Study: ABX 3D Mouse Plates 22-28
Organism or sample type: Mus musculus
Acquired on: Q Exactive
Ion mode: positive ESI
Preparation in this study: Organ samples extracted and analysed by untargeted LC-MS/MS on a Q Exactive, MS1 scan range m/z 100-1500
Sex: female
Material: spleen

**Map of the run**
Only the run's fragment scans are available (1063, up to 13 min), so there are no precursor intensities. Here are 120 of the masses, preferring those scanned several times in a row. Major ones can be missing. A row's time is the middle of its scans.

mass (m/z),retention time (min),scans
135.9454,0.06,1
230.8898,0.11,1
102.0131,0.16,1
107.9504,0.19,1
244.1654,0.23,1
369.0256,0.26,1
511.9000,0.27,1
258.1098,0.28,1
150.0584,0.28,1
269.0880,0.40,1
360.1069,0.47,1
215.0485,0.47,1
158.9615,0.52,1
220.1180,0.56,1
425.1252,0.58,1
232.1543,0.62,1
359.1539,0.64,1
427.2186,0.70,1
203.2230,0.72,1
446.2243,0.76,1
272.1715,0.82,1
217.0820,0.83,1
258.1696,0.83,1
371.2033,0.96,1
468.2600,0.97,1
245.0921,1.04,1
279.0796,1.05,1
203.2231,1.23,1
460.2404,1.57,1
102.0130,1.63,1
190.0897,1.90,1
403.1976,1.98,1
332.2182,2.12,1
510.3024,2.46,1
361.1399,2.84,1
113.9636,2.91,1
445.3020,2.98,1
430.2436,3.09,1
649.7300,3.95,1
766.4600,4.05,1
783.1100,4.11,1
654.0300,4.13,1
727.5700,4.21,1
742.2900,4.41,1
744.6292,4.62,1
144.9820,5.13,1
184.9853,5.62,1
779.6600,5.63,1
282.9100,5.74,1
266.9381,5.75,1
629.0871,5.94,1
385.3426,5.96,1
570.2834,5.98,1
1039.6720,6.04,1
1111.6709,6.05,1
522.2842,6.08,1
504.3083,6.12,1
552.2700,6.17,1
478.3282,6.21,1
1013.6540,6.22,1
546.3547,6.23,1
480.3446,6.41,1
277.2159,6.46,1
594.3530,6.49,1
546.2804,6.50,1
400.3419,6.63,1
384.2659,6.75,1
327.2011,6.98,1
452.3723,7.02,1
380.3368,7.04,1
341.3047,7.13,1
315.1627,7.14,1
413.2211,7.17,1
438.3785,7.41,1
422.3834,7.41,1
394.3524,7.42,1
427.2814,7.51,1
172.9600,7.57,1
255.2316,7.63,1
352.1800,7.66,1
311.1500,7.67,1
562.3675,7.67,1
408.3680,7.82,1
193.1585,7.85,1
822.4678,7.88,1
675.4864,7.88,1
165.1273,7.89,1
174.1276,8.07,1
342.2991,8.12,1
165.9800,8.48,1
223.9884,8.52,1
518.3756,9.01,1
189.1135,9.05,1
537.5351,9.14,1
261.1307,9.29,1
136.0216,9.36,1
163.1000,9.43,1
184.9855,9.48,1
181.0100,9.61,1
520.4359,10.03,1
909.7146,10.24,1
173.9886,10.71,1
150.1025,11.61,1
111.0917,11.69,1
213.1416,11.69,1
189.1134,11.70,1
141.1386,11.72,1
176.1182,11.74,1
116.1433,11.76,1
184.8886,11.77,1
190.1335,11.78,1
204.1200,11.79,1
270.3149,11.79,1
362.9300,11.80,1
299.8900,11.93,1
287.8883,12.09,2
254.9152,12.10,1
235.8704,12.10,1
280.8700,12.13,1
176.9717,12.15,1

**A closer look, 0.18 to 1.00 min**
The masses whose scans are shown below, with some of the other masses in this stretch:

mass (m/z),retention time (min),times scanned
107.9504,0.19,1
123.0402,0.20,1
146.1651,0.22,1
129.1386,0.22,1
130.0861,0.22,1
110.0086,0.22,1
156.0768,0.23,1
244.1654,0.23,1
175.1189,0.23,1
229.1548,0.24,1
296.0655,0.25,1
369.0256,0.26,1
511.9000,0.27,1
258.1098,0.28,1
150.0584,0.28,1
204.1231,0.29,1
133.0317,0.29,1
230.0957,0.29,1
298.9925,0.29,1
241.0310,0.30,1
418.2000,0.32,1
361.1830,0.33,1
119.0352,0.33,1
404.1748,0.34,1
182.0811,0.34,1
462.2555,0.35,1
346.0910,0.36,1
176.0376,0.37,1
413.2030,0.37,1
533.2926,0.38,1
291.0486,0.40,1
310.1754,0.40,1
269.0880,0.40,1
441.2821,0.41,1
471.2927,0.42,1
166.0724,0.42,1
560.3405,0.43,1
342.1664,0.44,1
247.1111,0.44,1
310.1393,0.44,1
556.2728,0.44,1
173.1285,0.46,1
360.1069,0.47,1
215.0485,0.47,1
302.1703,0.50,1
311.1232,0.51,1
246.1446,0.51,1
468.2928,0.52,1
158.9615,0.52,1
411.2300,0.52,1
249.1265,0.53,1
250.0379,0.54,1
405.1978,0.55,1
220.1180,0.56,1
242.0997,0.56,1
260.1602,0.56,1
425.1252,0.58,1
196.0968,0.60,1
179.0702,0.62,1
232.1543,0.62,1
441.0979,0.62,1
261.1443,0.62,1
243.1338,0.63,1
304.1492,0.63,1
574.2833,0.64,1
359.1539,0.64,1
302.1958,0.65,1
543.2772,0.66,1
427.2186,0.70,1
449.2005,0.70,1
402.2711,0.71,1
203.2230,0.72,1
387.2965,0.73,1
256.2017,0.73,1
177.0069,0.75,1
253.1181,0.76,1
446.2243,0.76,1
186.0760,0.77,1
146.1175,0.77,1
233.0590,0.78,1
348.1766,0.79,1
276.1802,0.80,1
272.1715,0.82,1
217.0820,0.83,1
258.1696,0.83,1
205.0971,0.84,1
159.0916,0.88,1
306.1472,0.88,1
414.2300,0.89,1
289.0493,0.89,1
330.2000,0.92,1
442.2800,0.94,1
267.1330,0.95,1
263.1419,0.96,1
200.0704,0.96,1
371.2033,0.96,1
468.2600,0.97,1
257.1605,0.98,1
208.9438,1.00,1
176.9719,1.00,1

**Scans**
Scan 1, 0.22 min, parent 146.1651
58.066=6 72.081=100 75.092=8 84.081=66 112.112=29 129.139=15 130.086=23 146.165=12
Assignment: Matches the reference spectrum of spermidine. Formula C7H19N3, ion [M+H]+, structure C(CCN)NCCCCN.
Peak assignments: 58.066 = C3H8N+ loss of C4H12N2; 72.081 = C4H10N+ (piece *CCCCN); 75.092 = C3H11N2+ loss of C4H9N; 129.139 = C7H17N2+ loss of NH3; 146.165 = precursor

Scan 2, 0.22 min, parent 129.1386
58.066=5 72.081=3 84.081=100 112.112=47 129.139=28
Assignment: Comes out with scan 1, and the two masses fit one molecule, C7H19N3, as [M+H]+ there and [M+H-NH3]+ here. That would make the ion C7H17N2+.
Peak assignments: 58.066 = C3H8N+ loss of C4H9N; 84.081 = C5H10N+ loss of C2H7N; 112.112 = C7H14N+ loss of NH3; 129.139 = precursor

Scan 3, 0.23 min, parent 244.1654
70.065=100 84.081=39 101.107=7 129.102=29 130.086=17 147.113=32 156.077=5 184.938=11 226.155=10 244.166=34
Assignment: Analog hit: a known compound | CCCC=CC(=O)NC(CCCCN)C(=O)O | [M+H]+ | delta +0.9952 | +N -CH. Likely C11H21N3O3, observed as [M+H]+. The formula is firmer than the structure.
Peak assignments: 70.065 = C4H8N+ loss of C7H14N2O3; 84.081 = C5H10N+ loss of C6H12N2O3; 101.107 = C5H13N2+ loss of C6H9NO3; 129.102 = C6H13N2O+ loss of C5H9NO2; 130.086 = C6H12NO2+ loss of C5H10N2O; 147.113 = C6H15N2O2+ loss of C5H7NO; 156.077 = C6H10N3O2+ loss of C5H12O; 226.155 = C11H20N3O2+ loss of H2O; 244.166 = precursor

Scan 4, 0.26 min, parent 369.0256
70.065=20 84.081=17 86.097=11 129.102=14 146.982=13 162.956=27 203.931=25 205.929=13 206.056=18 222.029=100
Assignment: Fragments with one fitting formula: 129.102 C6H13N2O+, 86.097 C5H12N+, 84.081 C5H10N+, 70.065 C4H8N+.

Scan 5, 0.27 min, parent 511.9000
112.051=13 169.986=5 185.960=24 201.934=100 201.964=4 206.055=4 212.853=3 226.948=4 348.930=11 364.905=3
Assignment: Likely inorganic or metal-containing ion. (p = 0.80)

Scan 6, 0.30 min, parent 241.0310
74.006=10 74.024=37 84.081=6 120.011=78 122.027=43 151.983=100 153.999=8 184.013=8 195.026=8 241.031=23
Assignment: [M+H]+, C6H12N2O4S2, NC(CSSCC(N)C(=O)O)C(=O)O, Cystine [level 2].
Peak assignments: 74.006 = C2H4NS+ loss of C4H9NO4S; 74.024 = C2H4NO2+ loss of C4H9NO2S2; 120.011 = C3H6NO2S+ loss of C3H7NO2S; 122.027 = C3H8NO2S+ loss of C3H5NO2S; 151.983 = C3H6NO2S2+ loss of C3H7NO2; 153.999 = C3H8NO2S2+ loss of C3H5NO2; 195.026 = C5H11N2O2S2+ loss of CH2O2; 241.031 = precursor

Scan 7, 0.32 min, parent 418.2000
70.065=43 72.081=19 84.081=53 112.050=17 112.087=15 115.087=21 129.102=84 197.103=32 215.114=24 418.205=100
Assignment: Fragments with one fitting formula: 129.102 C6H13N2O+, 115.087 C5H11N2O+, 112.087 C5H10N3+, 112.050 C4H6N3O+, 84.081 C5H10N+, 72.081 C4H10N+, 70.065 C4H8N+. Ranked ion formulas (unconfirmed): C21H29ClN5O2+, score 0.13.

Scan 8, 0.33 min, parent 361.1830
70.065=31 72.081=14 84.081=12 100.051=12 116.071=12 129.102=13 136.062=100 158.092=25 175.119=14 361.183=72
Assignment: Best ion formula, uncertain: C13H25N6O6+. (p = 0.69).
Peak assignments: 70.065 = C4H8N+; 72.081 = C4H10N+; 84.081 = C5H10N+; 100.051 = C3H6N3O+; 116.071 = C5H10NO2+; 129.102 = C6H13N2O+; 136.062 = C5H6N5+; 158.092 = C6H12N3O2+; 175.119 = C6H15N4O2+ loss of C7H10N2O4; 361.183 = precursor

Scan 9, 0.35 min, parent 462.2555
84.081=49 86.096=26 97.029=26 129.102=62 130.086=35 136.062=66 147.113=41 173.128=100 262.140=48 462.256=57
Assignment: Likely formula C19H35N5O8 ([M+H]+, ion C19H36N5O8+). (p = 0.99).
Chance of each structure for C19H35N5O8 [M+H]+: CC(C)CC(NC(=O)C(N)CO)C(=O)NC(CC(=O)O)C(=O)NC(CCCCN)C(=O)O (in silico): 0.08; CCC(C)C(NC(=O)C(N)CO)C(=O)NC(CC(=O)O)C(=O)NC(CCCCN)C(=O)O (in silico): 0.05; other: 0.87
Peak assignments: 84.081 = C5H10N+; 86.096 = C5H12N+; 97.029 = C5H5O2+; 129.102 = C6H13N2O+; 130.086 = C6H12NO2+; 136.062 = C5H6N5+; 147.113 = C6H15N2O2+; 173.128 = C8H17N2O2+; 262.140 = C10H20N3O5+; 462.256 = precursor

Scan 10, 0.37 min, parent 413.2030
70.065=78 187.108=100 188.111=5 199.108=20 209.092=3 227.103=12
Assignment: Likely formula C18H28N4O7 ([M+H]+, ion C18H29N4O7+). (p = 0.98). Likely class: Polypeptides.
Chance of each structure for C18H28N4O7 [M+H]+: CC(NC(=O)C1CCCN1C(=O)C(CCC(=O)O)NC(=O)C1CCCN1)C(=O)O (in silico): 0.20; other: 0.80
Peak assignments: 70.065 = C4H8N+; 187.108 = C8H15N2O3+; 199.108 = C9H15N2O3+; 227.103 = C10H15N2O4+ loss of C8H14N2O3

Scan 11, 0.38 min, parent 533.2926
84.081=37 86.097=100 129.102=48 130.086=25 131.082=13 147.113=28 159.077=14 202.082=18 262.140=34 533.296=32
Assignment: Ion formula C22H41N6O9+; adduct and structure open. (p = 0.99).
Peak assignments: 84.081 = C5H10N+; 86.097 = C5H12N+; 129.102 = C6H13N2O+; 130.086 = C6H12NO2+; 131.082 = C5H11N2O2+; 147.113 = C6H15N2O2+; 159.077 = C6H11N2O3+; 202.082 = C7H12N3O4+; 262.140 = C10H20N3O5+; 533.296 = precursor

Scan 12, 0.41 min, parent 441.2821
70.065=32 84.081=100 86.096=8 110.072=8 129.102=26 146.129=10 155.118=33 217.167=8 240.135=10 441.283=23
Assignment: Best ion formula, uncertain: C20H37N6O5+. (p = 0.52).
Peak assignments: 70.065 = C4H8N+; 84.081 = C5H10N+; 86.096 = C5H12N+; 110.072 = C5H8N3+; 129.102 = C6H13N2O+; 146.129 = C6H16N3O+; 155.118 = C8H15N2O+; 240.135 = C11H18N3O3+; 441.283 = precursor

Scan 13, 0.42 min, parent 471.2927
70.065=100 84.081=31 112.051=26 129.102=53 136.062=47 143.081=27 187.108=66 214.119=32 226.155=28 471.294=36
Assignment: Likely formula C21H38N6O6 ([M+H]+, ion C21H39N6O6+). (p = 0.92). Likely class: Polypeptides.
Chance of each structure for C21H38N6O6 [M+H]+: CC(NC(=O)C(CCCCN)NC(=O)C1CCCN1C(=O)CNC(=O)C(N)C(C)C)C(=O)O (in silico): 0.15; other: 0.85
Peak assignments: 70.065 = C4H8N+; 84.081 = C5H10N+; 112.051 = C4H6N3O+; 129.102 = C6H13N2O+; 136.062 = C5H6N5+; 143.081 = C6H11N2O2+; 187.108 = C8H15N2O3+; 214.119 = C9H16N3O3+; 226.155 = C11H20N3O2+; 471.294 = precursor

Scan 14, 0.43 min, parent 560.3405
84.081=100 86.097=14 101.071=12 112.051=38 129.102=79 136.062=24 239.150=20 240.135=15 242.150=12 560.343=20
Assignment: Likely formula C24H45N7O8 ([M+H]+, ion C24H46N7O8+). (p = 0.96). Likely class: Carboxylic acids and derivatives.
Chance of each structure for C24H45N7O8 [M+H]+: CC(C)CC(NC(=O)C(CCC(N)=O)NC(=O)C(N)CCCCN)C(=O)NC(C)C(=O)NC(C(=O)O)C(C)O (in silico): 0.12; other: 0.88
Peak assignments: 84.081 = C5H10N+; 86.097 = C5H12N+; 101.071 = C4H9N2O+; 112.051 = C4H6N3O+; 129.102 = C6H13N2O+; 136.062 = C5H6N5+; 240.135 = C11H18N3O3+; 242.150 = C11H20N3O3+; 560.343 = precursor

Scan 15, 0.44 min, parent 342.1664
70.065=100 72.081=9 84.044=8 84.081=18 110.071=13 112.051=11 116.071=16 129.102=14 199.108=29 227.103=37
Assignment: [M+H]+ of C15H23N3O6; probably Pro-Glu-Pro, O=C(O)CCC(NC(=O)C1CCCN1)C(=O)N1CCCC1C(=O)O or a near isomer. (p = 0.71).
Peak assignments: 70.065 = C4H8N+; 72.081 = C4H10N+; 84.044 = C4H6NO+; 84.081 = C5H10N+; 110.071 = C5H8N3+; 112.051 = C4H6N3O+; 116.071 = C5H10NO2+; 129.102 = C6H13N2O+; 199.108 = C9H15N2O3+ loss of C6H9NO3; 227.103 = C10H15N2O4+ loss of C5H9NO2

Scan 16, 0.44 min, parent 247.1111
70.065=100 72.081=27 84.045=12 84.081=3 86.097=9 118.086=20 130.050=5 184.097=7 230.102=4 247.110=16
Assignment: Ion formula C10H19N2O3S+; adduct and structure open. (p = 1.00). Likely class: Carboxylic acids and derivatives.
Peak assignments: 70.065 = C4H8N+ loss of C6H11NO3S; 72.081 = C4H10N+ loss of C6H9NO3S; 84.045 = C4H6NO+ loss of C6H13NO2S; 86.097 = C5H12N+ loss of C5H7NO3S; 118.086 = C5H12NO2+ loss of C5H7NOS; 130.050 = C5H8NO3+ loss of C5H11NS; 184.097 = C9H14NO3+ loss of CH5NS; 247.110 = precursor

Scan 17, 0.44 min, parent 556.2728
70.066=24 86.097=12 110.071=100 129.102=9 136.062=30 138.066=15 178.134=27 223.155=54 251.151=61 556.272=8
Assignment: Ion formula C23H38N7O9+; adduct and structure open. (p = 0.99).
Peak assignments: 70.066 = C4H8N+; 86.097 = C5H12N+; 110.071 = C5H8N3+; 129.102 = C6H13N2O+; 136.062 = C5H6N5+; 138.066 = C6H8N3O+; 178.134 = C10H16N3+; 223.155 = C11H19N4O+; 251.151 = C12H19N4O2+; 556.272 = precursor

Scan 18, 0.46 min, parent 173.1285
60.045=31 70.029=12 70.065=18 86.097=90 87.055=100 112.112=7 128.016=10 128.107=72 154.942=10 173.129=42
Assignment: Ion formula C8H17N2O2+; adduct and structure open. (p = 1.00).
Peak assignments: 60.045 = C2H6NO+ loss of C6H11NO; 70.029 = C3H4NO+ loss of C5H13NO; 70.065 = C4H8N+ loss of C4H9NO2; 86.097 = C5H12N+ loss of C3H5NO2; 87.055 = C3H7N2O+ loss of C5H10O; 112.112 = C7H14N+ loss of CH3NO2; 128.107 = C7H14NO+ loss of CH3NO; 173.129 = precursor

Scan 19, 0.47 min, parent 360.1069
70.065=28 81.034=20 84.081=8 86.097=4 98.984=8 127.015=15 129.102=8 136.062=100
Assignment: [M+H]+ of C12H18N5O6P; a weak lead is CCOP(=O)(O)OCC1OC(n2cnc3c(N)ncnc32)CC1O or something close to it. (p = 0.51). Likely class: Purine nucleotides.
Chance of each structure for C12H18N5O6P [M+H]+: CCOP(=O)(O)OCC1OC(n2cnc3c(N)ncnc32)CC1O: 0.23; CCOP(=O)(O)OC1CC(n2cnc3c(N)ncnc32)OC1CO: 0.15; other: 0.62
Peak assignments: 70.065 = C4H8N+; 81.034 = C5H5O+; 84.081 = C5H10N+; 86.097 = C5H12N+; 98.984 = H4O4P+; 127.015 = C2H8O4P+; 129.102 = C6H13N2O+; 136.062 = C5H6N5+

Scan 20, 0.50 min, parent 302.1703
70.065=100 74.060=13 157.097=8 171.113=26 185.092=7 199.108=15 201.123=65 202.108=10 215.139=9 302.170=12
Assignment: Likely formula C13H23N3O5 ([M+H]+, ion C13H24N3O5+). (p = 0.90).
Peak assignments: 70.065 = C4H8N+; 74.060 = C3H8NO+; 157.097 = C7H13N2O2+ loss of C6H11NO3; 171.113 = C8H15N2O2+ loss of C5H9NO3; 185.092 = C8H13N2O3+ loss of C5H11NO2; 199.108 = C9H15N2O3+ loss of C4H9NO2; 201.123 = C9H17N2O3+ loss of C4H7NO2; 202.108 = C9H16NO4+ loss of C4H8N2O; 215.139 = C10H19N2O3+ loss of C3H5NO2; 302.170 = precursor

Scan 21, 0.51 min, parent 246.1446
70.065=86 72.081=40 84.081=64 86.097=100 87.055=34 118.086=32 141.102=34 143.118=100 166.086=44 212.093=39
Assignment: Likely formula C10H19N3O4 ([M+H]+, ion C10H20N3O4+). (p = 0.94).
Peak assignments: 70.065 = C4H8N+ loss of C6H12N2O4; 72.081 = C4H10N+ loss of C6H10N2O4; 84.081 = C5H10N+ loss of C5H10N2O4; 86.097 = C5H12N+ loss of C5H8N2O4; 87.055 = C3H7N2O+ loss of C7H13NO3; 118.086 = C5H12NO2+ loss of C5H8N2O2; 141.102 = C7H13N2O+ loss of C3H7NO3; 143.118 = C7H15N2O+ loss of C3H5NO3; 166.086 = C9H12NO2+

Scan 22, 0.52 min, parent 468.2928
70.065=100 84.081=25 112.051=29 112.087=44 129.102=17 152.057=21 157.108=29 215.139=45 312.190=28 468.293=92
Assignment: Likely formula C21H37N7O5 ([M+H]+, ion C21H38N7O5+). (p = 0.97).
Chance of each structure for C21H37N7O5 [M+H]+: CC(C)C(NC(=O)C1CCCN1C(=O)C1CCCN1C(=O)C(N)CCCNC(=N)N)C(=O)O (in silico): 0.21; other: 0.79
Peak assignments: 70.065 = C4H8N+; 84.081 = C5H10N+; 112.051 = C4H6N3O+; 112.087 = C5H10N3+; 129.102 = C6H13N2O+; 152.057 = C5H6N5O+; 157.108 = C6H13N4O+; 215.139 = C10H19N2O3+; 312.190 = C13H24N6O3+•; 468.293 = precursor

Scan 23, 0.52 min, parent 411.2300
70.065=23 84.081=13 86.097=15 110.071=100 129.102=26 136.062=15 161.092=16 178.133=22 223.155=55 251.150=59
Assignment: Fragments with one fitting formula: 161.092 C6H13N2O3+, 136.062 C5H6N5+, 129.102 C6H13N2O+, 110.071 C5H8N3+, 86.097 C5H12N+, 84.081 C5H10N+, 70.065 C4H8N+.

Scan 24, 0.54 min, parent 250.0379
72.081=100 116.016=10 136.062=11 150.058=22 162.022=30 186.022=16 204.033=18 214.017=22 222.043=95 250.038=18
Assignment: Formula only (level 4): C8H11NO6S, [M+H]+.
Peak assignments: 72.081 = C4H10N+ loss of C4H2O6S; 116.016 = C4H6NOS+ loss of C4H6O5; 150.058 = C5H12NO2S+ loss of C3O4; 162.022 = C5H8NO3S+ loss of C3H4O3; 186.022 = C7H8NO3S+ loss of CH2O2 + H2O; 204.033 = C7H10NO4S+ loss of CH2O2; 214.017 = C8H8NO4S+ loss of 2 H2O; 222.043 = C7H12NO5S+ loss of CO; 250.038 = precursor

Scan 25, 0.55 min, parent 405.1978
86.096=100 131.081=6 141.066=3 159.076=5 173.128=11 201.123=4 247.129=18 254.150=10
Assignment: Likely formula C16H28N4O8 ([M+H]+, ion C16H29N4O8+). (p = 0.90).
Peak assignments: 86.096 = C5H12N+; 131.081 = C5H11N2O2+; 159.076 = C6H11N2O3+; 173.128 = C8H17N2O2+; 247.129 = C10H19N2O5+ loss of C6H10N2O3; 254.150 = C12H20N3O3+ loss of C4H9NO5

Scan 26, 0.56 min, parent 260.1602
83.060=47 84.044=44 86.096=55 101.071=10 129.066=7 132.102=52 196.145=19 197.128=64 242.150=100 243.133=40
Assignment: Likely formula C11H21N3O4 ([M+H]+, ion C11H22N3O4+). (p = 0.99). Likely class: Carboxylic acids and derivatives.
Chance of each structure for C11H21N3O4 [M+H]+: Gln-Ile, CCC(C)C(NC(=O)C(N)CCC(N)=O)C(=O)O: 0.10; Gln-Leu, CC(C)CC(NC(=O)C(N)CCC(N)=O)C(=O)O: 0.06; other: 0.84
Peak assignments: 83.060 = C4H7N2+ loss of C7H15NO4; 84.044 = C4H6NO+ loss of C7H16N2O3; 86.096 = C5H12N+ loss of C6H10N2O4; 101.071 = C4H9N2O+ loss of C7H13NO3; 129.066 = C5H9N2O2+ loss of C6H13NO2; 132.102 = C6H14NO2+ loss of C5H8N2O2; 196.145 = C10H18N3O+ loss of CH2O2 + H2O; 197.128 = C10H17N2O2+ loss of CH5NO2; 242.150 = C11H20N3O3+ loss of H2O; 243.133 = C11H19N2O4+ loss of NH3

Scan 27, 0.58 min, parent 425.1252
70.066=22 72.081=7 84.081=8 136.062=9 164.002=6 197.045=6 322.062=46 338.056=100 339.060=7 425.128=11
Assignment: Fragments with one fitting formula: 136.062 C5H6N5+, 84.081 C5H10N+, 72.081 C4H10N+, 70.066 C4H8N+.

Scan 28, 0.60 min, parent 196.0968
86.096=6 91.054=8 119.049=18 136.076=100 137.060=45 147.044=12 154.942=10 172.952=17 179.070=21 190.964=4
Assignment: Formula C10H13NO3, ion [M+H]+. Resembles Tyrosine methyl ester (COC(=O)C(N)Cc1ccc(O)cc1) but not peak for peak; possibly an isomer.
Peak assignments: 91.054 = C7H7+ loss of C3H7NO3; 119.049 = C8H7O+ loss of C2H7NO2; 136.076 = C8H10NO+ loss of C2H4O2; 137.060 = C8H9O2+ loss of C2H5NO; 147.044 = C9H7O2+; 179.070 = C10H11O3+ loss of NH3

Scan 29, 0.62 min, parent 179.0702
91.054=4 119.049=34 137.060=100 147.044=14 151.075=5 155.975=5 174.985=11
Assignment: Appears at about the same time as scan 28, and together they fit one molecule, C10H13NO3, as [M+H]+ there and [M+H-NH3]+ here. The ion is then C10H11O3+.
Peak assignments: 91.054 = C7H7+ loss of C3H4O3; 119.049 = C8H7O+ loss of C2H4O2; 137.060 = C8H9O2+ loss of C2H2O; 147.044 = C9H7O2+ loss of CH4O; 151.075 = C9H11O2+ loss of CO

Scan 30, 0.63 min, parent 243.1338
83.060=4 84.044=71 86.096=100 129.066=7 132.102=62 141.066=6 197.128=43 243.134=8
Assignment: Comes out with scan 26, and together they fit one molecule, C11H21N3O4, as [M+H]+ there and [M+H-NH3]+ here. So this ion is probably C11H19N2O4+.
Peak assignments: 84.044 = C4H6NO+ loss of C7H13NO3; 86.096 = C5H12N+ loss of C6H7NO4; 129.066 = C5H9N2O2+ loss of C6H10O2; 132.102 = C6H14NO2+ loss of C5H5NO2; 197.128 = C10H17N2O2+ loss of CH2O2; 243.134 = precursor

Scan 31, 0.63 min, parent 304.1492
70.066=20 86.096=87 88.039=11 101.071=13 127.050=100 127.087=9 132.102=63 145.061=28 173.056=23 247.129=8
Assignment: Likely formula C12H21N3O6 ([M+H]+, ion C12H22N3O6+). (p = 0.97).
Chance of each structure for C12H21N3O6 [M+H]+: Gly-Asp-Leu, CC(C)CC(NC(=O)C(CC(=O)O)NC(=O)CN)C(=O)O: 0.11; Gly-Asp-Ile, CCC(C)C(NC(=O)C(CC(=O)O)NC(=O)CN)C(=O)O: 0.11; other: 0.78
Peak assignments: 70.066 = C4H8N+; 86.096 = C5H12N+; 88.039 = C3H6NO2+; 101.071 = C4H9N2O+; 127.050 = C5H7N2O2+ loss of C7H15NO4; 127.087 = C6H11N2O+ loss of C6H11NO5; 132.102 = C6H14NO2+ loss of C6H8N2O4; 145.061 = C5H9N2O3+ loss of C7H13NO3; 173.056 = C6H9N2O4+ loss of C6H13NO2; 247.129 = C10H19N2O5+ loss of C2H3NO

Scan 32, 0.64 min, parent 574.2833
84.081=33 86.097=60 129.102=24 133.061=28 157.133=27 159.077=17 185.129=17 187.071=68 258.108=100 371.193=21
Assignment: Likely formula C23H39N7O10 ([M+H]+, ion C23H40N7O10+). (p = 0.96). Likely class: Carboxylic acids and derivatives.
Peak assignments: 84.081 = C5H10N+; 86.097 = C5H12N+; 129.102 = C6H13N2O+; 133.061 = C4H9N2O3+; 157.133 = C8H17N2O+; 159.077 = C6H11N2O3+; 185.129 = C9H17N2O2+; 187.071 = C7H11N2O4+; 258.108 = C10H16N3O5+

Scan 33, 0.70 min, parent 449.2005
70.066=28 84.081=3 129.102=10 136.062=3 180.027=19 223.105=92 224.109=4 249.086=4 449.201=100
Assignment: Best ion formula, uncertain: C19H30N4NaO7+. (p = 0.63).
Peak assignments: 70.066 = C4H8N+; 129.102 = C6H13N2O+; 180.027 = C6H7NNaO4+; 223.105 = C9H16N2NaO3+; 449.201 = precursor

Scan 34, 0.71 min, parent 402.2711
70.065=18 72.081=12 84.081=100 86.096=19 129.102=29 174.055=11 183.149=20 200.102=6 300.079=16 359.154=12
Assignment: Likely formula C18H35N5O5 ([M+H]+, ion C18H36N5O5+). (p = 0.90).
Peak assignments: 70.065 = C4H8N+; 72.081 = C4H10N+; 84.081 = C5H10N+; 86.096 = C5H12N+; 129.102 = C6H13N2O+; 174.055 = C10H8NO2+; 183.149 = C10H19N2O+; 200.102 = C8H14N3O3+

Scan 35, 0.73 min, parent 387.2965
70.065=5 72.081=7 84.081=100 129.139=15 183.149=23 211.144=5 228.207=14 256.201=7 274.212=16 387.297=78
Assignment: Likely formula C19H38N4O4 ([M+H]+, ion C19H39N4O4+). (p = 0.98).
Peak assignments: 70.065 = C4H8N+; 72.081 = C4H10N+; 84.081 = C5H10N+; 129.139 = C7H17N2+; 183.149 = C10H19N2O+; 211.144 = C11H19N2O2+ loss of C8H20N2O2; 228.207 = C12H26N3O+ loss of C7H13NO3; 256.201 = C13H26N3O2+ loss of C6H13NO2; 274.212 = C13H28N3O3+ loss of C6H11NO; 387.297 = precursor

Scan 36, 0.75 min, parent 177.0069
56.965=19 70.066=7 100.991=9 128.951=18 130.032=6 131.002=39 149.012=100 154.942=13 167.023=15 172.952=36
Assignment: Likely metal adduct ion. (p = 0.88)

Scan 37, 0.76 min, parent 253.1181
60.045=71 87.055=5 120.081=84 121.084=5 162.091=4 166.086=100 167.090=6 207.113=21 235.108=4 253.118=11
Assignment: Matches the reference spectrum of Ser-phe. Formula C12H16N2O4, ion [M+H]+, structure NC(CO)C(=O)NC(Cc1ccccc1)C(=O)O. Stereochemistry is not determined.
Peak assignments: 60.045 = C2H6NO+ loss of C10H11NO3; 87.055 = C3H7N2O+ loss of C9H10O3; 120.081 = C8H10N+ phenylalanine immonium; 162.091 = C10H12NO+ loss of C2H5NO3; 166.086 = C9H12NO2+ (piece *NC(Cc1ccccc1)C(=O)O); 207.113 = C11H15N2O2+ loss of CH2O2; 235.108 = C12H15N2O3+ loss of H2O; 253.118 = precursor

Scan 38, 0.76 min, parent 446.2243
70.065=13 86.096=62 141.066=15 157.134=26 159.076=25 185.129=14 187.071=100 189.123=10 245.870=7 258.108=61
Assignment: Likely formula C18H31N5O8 ([M+H]+, ion C18H32N5O8+). (p = 0.98).
Peak assignments: 70.065 = C4H8N+; 86.096 = C5H12N+; 141.066 = C6H9N2O2+; 157.134 = C8H17N2O+; 159.076 = C6H11N2O3+; 185.129 = C9H17N2O2+; 187.071 = C7H11N2O4+; 189.123 = C8H17N2O3+; 258.108 = C10H16N3O5+ loss of C8H16N2O3

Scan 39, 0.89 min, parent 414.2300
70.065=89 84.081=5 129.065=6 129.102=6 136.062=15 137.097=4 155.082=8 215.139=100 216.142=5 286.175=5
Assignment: Fragments with one fitting formula: 155.082 C7H11N2O2+, 136.062 C5H6N5+, 129.102 C6H13N2O+, 129.065 C5H9N2O2+, 70.065 C4H8N+.

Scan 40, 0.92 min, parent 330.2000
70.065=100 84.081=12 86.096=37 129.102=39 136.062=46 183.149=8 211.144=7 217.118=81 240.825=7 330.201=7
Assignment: Best ion formula, uncertain: C15H28N3O5+. (p = 0.78).
Chance of each structure for C15H27N3O5 [M+H]+: Ile-Pro-Thr, CCC(C)C(N)C(=O)N1CCCC1C(=O)NC(C(=O)O)C(C)O: 0.07; Leu-Pro-Thr, CC(C)CC(N)C(=O)N1CCCC1C(=O)NC(C(=O)O)C(C)O: 0.03; other: 0.90
Peak assignments: 70.065 = C4H8N+; 84.081 = C5H10N+; 86.096 = C5H12N+; 129.102 = C6H13N2O+; 183.149 = C10H19N2O+ loss of C5H9NO4; 211.144 = C11H19N2O2+ loss of C4H9NO3; 217.118 = C9H17N2O4+ loss of C6H11NO; 330.201 = precursor

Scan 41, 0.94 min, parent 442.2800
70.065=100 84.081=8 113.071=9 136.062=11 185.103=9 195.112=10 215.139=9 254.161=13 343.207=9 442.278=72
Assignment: Fragments with one fitting formula: 136.062 C5H6N5+, 113.071 C5H9N2O+, 84.081 C5H10N+, 70.065 C4H8N+.

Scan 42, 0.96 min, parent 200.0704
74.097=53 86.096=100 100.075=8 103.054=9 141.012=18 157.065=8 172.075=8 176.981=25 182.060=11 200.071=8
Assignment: Best ion formula, uncertain: C12H10NO2+. The call may need more than this one scan. Much of the strong signal is not assigned to this ion.

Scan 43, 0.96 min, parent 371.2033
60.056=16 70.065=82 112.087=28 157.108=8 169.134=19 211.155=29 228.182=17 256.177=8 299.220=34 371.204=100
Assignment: Ranked ion formulas (unconfirmed): C15H27N6O5+, score 0.84. The first would be C15H26N6O5 as [M+H]+. Assuming C15H27N6O5+: fragments: 299.220 C13H27N6O2+, 256.177 C11H22N5O2+, 228.182 C10H22N5O+, 211.155 C10H19N4O+, 169.134 C9H17N2O+, 157.108 C6H13N4O+, 112.087 C5H10N3+, 70.065 C4H8N+.

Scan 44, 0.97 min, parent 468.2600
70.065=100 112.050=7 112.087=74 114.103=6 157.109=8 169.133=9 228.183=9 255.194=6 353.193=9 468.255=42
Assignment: Fragments with one fitting formula: 169.133 C9H17N2O+, 157.109 C6H13N4O+, 114.103 C5H12N3+, 112.087 C5H10N3+, 112.050 C4H6N3O+, 70.065 C4H8N+. Ranked ion formulas (unconfirmed): C25H34N5O4+, score 0.48.

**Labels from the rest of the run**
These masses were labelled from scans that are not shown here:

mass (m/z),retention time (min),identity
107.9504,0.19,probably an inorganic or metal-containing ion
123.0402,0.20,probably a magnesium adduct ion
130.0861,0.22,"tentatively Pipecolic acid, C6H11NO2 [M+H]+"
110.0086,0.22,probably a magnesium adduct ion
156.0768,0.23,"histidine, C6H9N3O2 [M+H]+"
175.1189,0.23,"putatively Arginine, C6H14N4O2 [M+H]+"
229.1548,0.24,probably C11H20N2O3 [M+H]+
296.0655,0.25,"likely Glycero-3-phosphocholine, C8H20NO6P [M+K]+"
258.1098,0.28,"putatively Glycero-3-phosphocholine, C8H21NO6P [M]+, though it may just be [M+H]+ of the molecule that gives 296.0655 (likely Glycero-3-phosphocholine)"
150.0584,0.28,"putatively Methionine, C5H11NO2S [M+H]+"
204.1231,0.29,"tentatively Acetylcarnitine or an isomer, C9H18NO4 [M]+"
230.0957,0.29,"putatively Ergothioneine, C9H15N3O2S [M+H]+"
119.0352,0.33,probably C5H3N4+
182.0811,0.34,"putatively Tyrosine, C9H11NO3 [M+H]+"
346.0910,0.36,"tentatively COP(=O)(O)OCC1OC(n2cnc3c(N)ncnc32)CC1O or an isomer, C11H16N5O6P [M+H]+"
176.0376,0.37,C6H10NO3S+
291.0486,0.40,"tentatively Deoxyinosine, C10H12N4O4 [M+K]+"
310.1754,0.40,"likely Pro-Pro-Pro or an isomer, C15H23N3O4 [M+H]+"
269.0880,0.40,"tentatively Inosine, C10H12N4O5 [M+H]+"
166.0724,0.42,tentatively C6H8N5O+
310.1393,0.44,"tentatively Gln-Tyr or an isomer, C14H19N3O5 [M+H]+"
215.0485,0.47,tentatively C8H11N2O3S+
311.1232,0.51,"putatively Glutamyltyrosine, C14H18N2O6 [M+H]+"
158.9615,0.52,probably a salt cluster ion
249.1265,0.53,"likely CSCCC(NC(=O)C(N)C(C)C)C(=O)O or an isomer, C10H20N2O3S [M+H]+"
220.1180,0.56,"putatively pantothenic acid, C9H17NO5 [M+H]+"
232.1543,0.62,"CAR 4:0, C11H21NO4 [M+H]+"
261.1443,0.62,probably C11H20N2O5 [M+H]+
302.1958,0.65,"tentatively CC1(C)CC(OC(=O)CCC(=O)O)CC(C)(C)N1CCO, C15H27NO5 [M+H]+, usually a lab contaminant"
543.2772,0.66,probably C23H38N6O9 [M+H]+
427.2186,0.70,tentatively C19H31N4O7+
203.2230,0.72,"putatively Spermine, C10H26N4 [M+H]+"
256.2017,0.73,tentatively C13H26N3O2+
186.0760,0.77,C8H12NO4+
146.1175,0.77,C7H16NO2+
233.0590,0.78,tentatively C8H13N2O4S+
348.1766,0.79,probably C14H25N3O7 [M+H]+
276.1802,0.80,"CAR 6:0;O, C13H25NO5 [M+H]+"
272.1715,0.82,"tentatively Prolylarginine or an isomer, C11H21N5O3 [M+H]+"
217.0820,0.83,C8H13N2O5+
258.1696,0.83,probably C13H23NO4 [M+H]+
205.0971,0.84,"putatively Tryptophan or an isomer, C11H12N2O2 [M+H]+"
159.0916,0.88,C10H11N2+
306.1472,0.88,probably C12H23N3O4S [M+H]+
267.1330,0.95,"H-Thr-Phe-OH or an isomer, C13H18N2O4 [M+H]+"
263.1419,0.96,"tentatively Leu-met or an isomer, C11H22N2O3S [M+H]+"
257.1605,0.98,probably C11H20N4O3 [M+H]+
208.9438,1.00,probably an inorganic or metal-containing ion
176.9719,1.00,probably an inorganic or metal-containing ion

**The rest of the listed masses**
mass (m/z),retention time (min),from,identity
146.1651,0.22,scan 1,"putatively spermidine, C7H19N3 [M+H]+"
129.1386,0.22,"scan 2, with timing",probably [M+H-NH3]+ of the molecule that gives 146.1651 (putatively spermidine)
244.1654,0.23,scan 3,probably C11H21N3O3 [M+H]+
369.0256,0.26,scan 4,unlabelled
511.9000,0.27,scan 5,probably an inorganic or metal-containing ion
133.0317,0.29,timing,probably [M+H-NH3]+ of the molecule that gives 150.0584 (putatively Methionine)
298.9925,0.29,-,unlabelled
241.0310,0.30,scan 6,"putatively Cystine, C6H12N2O4S2 [M+H]+"
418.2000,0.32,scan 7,unlabelled
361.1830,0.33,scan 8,tentatively C13H25N6O6+
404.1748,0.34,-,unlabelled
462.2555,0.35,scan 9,probably C19H35N5O8 [M+H]+
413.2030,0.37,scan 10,probably C18H28N4O7 [M+H]+
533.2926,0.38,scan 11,C22H41N6O9+
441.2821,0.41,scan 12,tentatively C20H37N6O5+
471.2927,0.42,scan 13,probably C21H38N6O6 [M+H]+
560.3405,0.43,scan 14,probably C24H45N7O8 [M+H]+
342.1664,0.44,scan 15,"likely Pro-Glu-Pro or an isomer, C15H23N3O6 [M+H]+"
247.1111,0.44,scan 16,C10H19N2O3S+
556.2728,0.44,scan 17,C23H38N7O9+
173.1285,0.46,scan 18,C8H17N2O2+
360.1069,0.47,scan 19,"tentatively CCOP(=O)(O)OCC1OC(n2cnc3c(N)ncnc32)CC1O or an isomer, C12H18N5O6P [M+H]+"
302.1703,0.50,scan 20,probably C13H23N3O5 [M+H]+
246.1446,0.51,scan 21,probably C10H19N3O4 [M+H]+
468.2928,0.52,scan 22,probably C21H37N7O5 [M+H]+
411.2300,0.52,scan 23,unlabelled
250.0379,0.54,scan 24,probably C8H11NO6S [M+H]+
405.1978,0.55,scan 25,probably C16H28N4O8 [M+H]+
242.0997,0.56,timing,probably [M+Na]+ of the molecule that gives 220.1180 (putatively pantothenic acid)
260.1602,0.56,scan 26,probably C11H21N3O4 [M+H]+
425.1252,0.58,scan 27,unlabelled
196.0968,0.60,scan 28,"tentatively Tyrosine methyl ester or an isomer, C10H13NO3 [M+H]+"
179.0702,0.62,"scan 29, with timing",probably [M+H-NH3]+ of the molecule that gives 196.0968 (tentatively Tyrosine methyl ester or an isomer)
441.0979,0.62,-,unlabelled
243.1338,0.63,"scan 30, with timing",probably [M+H-NH3]+ of the molecule that gives 260.1602 (C11H21N3O4)
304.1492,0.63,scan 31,probably C12H21N3O6 [M+H]+
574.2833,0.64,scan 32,probably C23H39N7O10 [M+H]+
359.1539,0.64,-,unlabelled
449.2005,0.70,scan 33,tentatively C19H30N4NaO7+
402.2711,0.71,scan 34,probably C18H35N5O5 [M+H]+
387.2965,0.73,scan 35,probably C19H38N4O4 [M+H]+
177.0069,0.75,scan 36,probably a metal adduct ion
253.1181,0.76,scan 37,"putatively Ser-phe, C12H16N2O4 [M+H]+"
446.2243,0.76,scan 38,probably C18H31N5O8 [M+H]+
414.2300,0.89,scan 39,unlabelled
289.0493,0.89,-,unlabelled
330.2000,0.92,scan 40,tentatively C15H28N3O5+
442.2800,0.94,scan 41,unlabelled
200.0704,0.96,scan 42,tentatively C12H10NO2+ (the spectrum may be mixed)
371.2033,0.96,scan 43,unlabelled
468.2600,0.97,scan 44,unlabelled

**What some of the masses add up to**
- At 0.22 min, 2 masses probably come from one molecule, putatively spermidine (C7H19N3): 146.1651 [M+H]+ and 129.1386 [M+H-NH3]+.
- At 0.28 min, 2 masses probably come from one molecule, putatively Methionine (C5H11NO2S): 150.0584 [M+H]+ and 133.0317 [M+H-NH3]+.
- At 0.56 min, 2 masses probably come from one molecule, putatively pantothenic acid (C9H17NO5): 220.1180 [M+H]+ and 242.0997 [M+Na]+.
- At 0.56 min, 2 masses probably come from one molecule, C11H21N3O4: 260.1602 [M+H]+ and 243.1338 [M+H-NH3]+.
- At 0.60 min, 2 masses probably come from one molecule, tentatively Tyrosine methyl ester or an isomer (C10H13NO3): 196.0968 [M+H]+ and 179.0702 [M+H-NH3]+.